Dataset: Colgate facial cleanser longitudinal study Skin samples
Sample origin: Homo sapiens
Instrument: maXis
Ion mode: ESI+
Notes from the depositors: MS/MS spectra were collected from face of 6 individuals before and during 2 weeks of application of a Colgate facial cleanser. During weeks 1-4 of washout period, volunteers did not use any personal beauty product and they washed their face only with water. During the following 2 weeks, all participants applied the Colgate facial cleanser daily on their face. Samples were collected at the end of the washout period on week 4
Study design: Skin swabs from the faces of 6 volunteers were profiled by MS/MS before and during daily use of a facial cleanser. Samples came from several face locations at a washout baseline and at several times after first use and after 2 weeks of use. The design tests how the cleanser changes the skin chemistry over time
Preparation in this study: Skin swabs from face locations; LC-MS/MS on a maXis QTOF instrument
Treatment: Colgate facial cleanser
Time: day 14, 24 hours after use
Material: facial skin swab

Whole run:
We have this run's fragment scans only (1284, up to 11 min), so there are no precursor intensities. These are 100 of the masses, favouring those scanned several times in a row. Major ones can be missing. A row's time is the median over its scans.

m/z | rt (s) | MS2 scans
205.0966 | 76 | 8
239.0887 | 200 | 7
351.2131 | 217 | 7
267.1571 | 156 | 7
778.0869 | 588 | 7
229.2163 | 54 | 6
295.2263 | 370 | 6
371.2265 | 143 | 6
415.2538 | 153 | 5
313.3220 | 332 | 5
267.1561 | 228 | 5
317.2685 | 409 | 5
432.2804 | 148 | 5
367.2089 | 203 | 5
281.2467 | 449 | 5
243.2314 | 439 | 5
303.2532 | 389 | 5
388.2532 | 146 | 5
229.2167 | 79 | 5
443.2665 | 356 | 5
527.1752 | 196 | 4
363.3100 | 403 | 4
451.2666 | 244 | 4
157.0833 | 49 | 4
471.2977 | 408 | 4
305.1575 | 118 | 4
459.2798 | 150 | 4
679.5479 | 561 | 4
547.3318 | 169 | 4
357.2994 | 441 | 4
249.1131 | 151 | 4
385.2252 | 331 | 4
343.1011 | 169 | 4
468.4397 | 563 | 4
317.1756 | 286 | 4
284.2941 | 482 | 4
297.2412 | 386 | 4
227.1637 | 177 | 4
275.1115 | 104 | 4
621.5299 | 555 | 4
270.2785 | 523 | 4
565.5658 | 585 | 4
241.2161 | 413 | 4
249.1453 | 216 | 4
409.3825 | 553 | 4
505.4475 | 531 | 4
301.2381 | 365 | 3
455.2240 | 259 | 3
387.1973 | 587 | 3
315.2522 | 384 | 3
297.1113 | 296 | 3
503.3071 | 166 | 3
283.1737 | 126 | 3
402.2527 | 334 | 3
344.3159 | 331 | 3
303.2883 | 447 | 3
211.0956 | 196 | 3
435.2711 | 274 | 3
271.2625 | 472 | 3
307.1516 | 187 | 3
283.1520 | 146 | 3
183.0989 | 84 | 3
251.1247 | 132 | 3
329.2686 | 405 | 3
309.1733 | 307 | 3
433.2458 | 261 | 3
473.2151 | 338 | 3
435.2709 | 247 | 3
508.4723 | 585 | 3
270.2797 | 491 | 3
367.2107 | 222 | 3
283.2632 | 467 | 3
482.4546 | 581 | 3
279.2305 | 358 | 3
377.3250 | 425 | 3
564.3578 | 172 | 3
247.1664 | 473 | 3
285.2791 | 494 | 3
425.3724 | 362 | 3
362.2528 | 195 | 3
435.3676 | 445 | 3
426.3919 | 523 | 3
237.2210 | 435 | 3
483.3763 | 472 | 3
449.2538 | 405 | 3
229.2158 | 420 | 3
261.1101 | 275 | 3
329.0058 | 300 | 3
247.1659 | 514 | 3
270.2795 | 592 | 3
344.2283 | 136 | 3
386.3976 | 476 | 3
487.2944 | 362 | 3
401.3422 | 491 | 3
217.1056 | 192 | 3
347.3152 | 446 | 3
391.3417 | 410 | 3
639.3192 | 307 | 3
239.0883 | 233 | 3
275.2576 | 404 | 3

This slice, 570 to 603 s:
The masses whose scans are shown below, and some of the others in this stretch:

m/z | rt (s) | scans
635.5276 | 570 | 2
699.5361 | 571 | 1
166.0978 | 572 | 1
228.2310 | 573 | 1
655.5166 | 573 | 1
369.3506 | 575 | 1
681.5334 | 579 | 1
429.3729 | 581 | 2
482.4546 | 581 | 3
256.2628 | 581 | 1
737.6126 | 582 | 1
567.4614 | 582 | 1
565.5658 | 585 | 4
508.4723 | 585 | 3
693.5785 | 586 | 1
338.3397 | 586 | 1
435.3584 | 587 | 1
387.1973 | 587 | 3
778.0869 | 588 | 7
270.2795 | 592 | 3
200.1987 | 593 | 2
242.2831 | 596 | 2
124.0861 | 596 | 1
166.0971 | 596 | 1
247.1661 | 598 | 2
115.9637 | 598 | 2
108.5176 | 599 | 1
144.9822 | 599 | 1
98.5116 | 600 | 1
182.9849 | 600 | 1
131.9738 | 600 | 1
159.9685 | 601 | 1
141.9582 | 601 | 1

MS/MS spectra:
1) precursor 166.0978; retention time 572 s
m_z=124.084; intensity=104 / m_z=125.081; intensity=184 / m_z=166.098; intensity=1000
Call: Ion formula probably C8H12N3O+. This scan alone may not settle the call.

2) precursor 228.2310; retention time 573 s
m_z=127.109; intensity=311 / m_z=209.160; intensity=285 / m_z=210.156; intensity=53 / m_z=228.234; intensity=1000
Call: Ion formula probably C14H30NO+. This scan alone may not settle the call.

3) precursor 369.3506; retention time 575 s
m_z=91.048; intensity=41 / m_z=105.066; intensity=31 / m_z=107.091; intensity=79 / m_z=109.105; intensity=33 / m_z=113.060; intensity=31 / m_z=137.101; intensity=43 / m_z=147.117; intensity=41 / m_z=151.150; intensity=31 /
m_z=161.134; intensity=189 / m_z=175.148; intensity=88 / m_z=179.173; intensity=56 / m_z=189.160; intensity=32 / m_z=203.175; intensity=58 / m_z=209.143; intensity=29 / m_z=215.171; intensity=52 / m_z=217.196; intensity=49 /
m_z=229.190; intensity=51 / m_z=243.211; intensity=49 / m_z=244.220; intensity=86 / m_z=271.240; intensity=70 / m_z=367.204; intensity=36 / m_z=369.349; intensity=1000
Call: Composition C27H45+; not identified further.

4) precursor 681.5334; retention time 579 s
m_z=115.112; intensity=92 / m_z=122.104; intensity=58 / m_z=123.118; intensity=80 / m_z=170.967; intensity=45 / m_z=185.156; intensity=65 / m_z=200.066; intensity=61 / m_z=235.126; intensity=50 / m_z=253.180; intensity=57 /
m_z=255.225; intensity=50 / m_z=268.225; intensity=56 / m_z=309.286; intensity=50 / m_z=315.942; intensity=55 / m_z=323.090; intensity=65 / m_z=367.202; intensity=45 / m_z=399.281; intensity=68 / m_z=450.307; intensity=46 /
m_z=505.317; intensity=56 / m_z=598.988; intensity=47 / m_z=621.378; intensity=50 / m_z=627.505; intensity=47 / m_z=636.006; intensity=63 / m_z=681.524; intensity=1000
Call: Neutral losses: 3 H2O to 627.505. Small ions: 115.112 C7H15O+. Formula: undetermined. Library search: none.

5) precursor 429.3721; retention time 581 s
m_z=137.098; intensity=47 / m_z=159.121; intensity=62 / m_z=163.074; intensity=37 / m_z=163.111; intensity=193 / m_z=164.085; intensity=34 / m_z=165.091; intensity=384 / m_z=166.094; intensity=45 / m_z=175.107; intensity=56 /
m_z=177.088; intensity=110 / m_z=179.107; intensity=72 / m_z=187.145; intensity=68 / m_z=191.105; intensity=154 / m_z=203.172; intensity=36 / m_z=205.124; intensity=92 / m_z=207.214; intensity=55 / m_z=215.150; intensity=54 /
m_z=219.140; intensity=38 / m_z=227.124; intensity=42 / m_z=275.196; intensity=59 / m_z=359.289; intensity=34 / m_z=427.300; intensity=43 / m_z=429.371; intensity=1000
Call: Composition C29H49O2+; not identified further.

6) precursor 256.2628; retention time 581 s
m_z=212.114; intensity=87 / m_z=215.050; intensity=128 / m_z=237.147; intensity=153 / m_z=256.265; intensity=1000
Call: Ion formula probably C16H34NO+.

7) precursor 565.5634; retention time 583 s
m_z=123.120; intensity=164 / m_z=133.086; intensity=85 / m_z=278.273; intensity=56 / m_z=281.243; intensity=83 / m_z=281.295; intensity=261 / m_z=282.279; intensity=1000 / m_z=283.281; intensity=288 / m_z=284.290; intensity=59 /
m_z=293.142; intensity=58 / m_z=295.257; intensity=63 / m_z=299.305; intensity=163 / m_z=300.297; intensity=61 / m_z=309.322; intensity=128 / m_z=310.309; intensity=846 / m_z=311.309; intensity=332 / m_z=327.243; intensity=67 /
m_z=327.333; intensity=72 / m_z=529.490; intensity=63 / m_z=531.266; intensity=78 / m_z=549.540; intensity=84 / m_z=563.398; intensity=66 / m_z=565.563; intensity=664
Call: Tentatively N-[2-(hexadecanoylamino)ethyl]octadecanamide, CCCCCCCCCCCCCCCCCC(=O)NCCNC(=O)CCCCCCCCCCCCCCC or a related isomer (C36H72N2O2, [M+H]+). This scan alone may not settle the call.
Fragment ions: 281.295 C18H37N2+ | 282.279 C18H36NO+ | 299.305 C18H39N2O+ | 310.309 C20H40NO+ | 565.563 precursor

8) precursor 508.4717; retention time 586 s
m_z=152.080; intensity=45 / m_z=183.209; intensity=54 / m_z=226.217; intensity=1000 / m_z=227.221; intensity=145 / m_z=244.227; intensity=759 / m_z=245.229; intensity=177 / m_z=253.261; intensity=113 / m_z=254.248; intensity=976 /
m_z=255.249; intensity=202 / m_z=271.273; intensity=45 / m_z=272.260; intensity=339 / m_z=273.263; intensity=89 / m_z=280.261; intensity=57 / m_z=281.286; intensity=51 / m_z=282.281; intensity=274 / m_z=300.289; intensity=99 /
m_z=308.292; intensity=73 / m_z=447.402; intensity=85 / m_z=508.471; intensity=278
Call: Probably Cer 32:2;O2, C32H61NO3, as [M+H]+.
Fragment ions: 226.217 C14H28NO+ | 244.227 C14H30NO2+ | 254.248 C16H32NO+ | 272.260 C16H34NO2+ | 280.261 C18H34NO+ | 300.289 C18H38NO2+ | 308.292 C20H38NO+ | 508.471 precursor

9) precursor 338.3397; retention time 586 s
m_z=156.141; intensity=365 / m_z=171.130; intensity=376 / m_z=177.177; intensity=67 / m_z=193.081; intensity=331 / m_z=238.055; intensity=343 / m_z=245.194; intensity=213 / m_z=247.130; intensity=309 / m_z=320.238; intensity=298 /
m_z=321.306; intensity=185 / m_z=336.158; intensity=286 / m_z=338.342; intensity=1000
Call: Ion formula probably C22H44NO+. This scan alone may not settle the call.

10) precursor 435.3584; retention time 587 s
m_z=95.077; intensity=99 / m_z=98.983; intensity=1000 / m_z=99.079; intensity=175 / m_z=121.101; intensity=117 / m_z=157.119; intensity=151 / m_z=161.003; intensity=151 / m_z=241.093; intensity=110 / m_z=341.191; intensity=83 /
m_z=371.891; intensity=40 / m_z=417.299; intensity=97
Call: Tentatively Tris(2-ethylhexyl)phosphate, CCCCC(CC)COP(=O)(OCC(CC)CCCC)OCC(CC)CCCC (C24H51O4P, [M+H]+). Likely class: Organic phosphoric acids and derivatives.
Chance of each structure for C24H51O4P [M+H]+: Tris(2-ethylhexyl)phosphate, CCCCC(CC)COP(=O)(OCC(CC)CCCC)OCC(CC)CCCC 0.53 | not listed 0.47
Fragment ions: 98.983 H4O4P+ | 121.101 C9H13+

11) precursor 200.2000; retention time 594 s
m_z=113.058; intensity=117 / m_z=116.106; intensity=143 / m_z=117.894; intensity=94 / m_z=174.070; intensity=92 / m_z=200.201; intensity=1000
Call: Likely formula C12H25NO ([M+H]+, ion C12H26NO+).

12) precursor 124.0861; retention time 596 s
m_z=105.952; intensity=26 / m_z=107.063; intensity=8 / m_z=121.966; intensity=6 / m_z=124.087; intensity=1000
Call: Ion formula probably C6H10N3+. This scan alone may not settle the call.

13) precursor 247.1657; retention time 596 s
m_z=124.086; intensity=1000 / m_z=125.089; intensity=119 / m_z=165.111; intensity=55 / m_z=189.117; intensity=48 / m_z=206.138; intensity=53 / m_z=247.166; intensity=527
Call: Composition C12H19N6+; not identified further. This scan alone may not settle the call.
Fragment ions: 124.086 C6H10N3+ | 247.166 precursor

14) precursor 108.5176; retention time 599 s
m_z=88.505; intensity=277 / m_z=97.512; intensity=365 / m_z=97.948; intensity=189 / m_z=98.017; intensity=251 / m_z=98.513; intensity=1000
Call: Reads as inorganic or metal-containing ion. This scan alone may not settle the call.

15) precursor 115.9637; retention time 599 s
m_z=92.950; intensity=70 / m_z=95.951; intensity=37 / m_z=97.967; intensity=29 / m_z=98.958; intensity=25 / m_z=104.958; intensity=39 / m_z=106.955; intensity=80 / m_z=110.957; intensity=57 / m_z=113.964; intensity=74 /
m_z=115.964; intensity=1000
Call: Reads as inorganic or metal-containing ion.

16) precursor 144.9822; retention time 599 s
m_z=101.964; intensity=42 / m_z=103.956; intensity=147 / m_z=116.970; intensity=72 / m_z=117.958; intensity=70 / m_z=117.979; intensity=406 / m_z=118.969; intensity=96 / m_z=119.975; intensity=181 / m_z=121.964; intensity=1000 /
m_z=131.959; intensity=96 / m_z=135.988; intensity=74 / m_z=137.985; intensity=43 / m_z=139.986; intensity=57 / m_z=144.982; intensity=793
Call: Reads as inorganic or metal-containing ion.

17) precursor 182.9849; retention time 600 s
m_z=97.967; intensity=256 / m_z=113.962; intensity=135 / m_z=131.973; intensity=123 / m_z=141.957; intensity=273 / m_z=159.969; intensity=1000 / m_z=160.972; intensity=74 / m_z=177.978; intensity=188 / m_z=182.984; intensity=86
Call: Reads as inorganic or metal-containing ion.

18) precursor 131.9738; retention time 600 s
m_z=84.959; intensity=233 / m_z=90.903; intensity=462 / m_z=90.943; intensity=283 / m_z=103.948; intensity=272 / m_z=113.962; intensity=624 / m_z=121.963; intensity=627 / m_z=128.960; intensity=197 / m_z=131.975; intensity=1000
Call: Reads as inorganic or metal-containing ion.

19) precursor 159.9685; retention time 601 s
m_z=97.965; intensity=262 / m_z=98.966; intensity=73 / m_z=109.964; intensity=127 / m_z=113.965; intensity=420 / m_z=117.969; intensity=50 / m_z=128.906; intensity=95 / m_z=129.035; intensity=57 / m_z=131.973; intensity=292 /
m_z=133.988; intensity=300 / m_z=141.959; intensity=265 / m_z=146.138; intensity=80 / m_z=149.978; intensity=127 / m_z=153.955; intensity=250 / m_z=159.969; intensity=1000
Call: Ion formula probably C4H2NO4S+. This scan alone may not settle the call.

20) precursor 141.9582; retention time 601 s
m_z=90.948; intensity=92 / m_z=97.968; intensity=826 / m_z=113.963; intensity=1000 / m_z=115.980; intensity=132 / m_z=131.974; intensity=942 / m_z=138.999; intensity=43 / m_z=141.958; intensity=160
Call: Reads as inorganic or metal-containing ion.

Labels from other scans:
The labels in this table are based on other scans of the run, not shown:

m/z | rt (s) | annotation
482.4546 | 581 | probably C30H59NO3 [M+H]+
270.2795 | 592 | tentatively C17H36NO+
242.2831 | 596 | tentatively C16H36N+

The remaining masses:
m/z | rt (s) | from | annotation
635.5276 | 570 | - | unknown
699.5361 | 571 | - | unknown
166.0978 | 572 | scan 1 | tentatively C8H12N3O+
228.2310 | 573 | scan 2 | tentatively C14H30NO+
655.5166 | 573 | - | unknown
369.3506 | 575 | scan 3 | probably C27H45+
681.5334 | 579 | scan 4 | unknown
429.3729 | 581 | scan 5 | probably C29H49O2+
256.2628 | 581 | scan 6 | tentatively C16H34NO+
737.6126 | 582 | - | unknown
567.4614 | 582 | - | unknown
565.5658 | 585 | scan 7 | tentatively N-[2-(hexadecanoylamino)ethyl]octadecanamide or an isomer, C36H72N2O2 [M+H]+, usually a lab contaminant
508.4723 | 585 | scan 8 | likely Cer 32:2;O2, C32H61NO3 [M+H]+
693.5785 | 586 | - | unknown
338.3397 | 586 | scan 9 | tentatively C22H44NO+
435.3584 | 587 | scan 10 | tentatively Tris(2-ethylhexyl)phosphate, C24H51O4P [M+H]+, usually a lab contaminant
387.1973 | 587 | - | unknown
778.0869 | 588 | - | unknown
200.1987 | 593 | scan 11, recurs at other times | probably C12H25NO [M+H]+ (perhaps background, or a peak's tail)
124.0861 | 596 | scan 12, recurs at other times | tentatively C6H10N3+ (perhaps background, or a peak's tail)
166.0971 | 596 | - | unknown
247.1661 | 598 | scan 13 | probably C12H19N6+
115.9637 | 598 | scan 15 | probably an inorganic or metal-containing ion
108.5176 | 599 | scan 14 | probably an inorganic or metal-containing ion
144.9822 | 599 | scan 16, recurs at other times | probably an inorganic or metal-containing ion (perhaps background, or a peak's tail)
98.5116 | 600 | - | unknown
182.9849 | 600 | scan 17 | probably an inorganic or metal-containing ion
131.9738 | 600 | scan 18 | probably an inorganic or metal-containing ion
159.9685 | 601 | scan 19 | tentatively C4H2NO4S+
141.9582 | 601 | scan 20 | probably an inorganic or metal-containing ion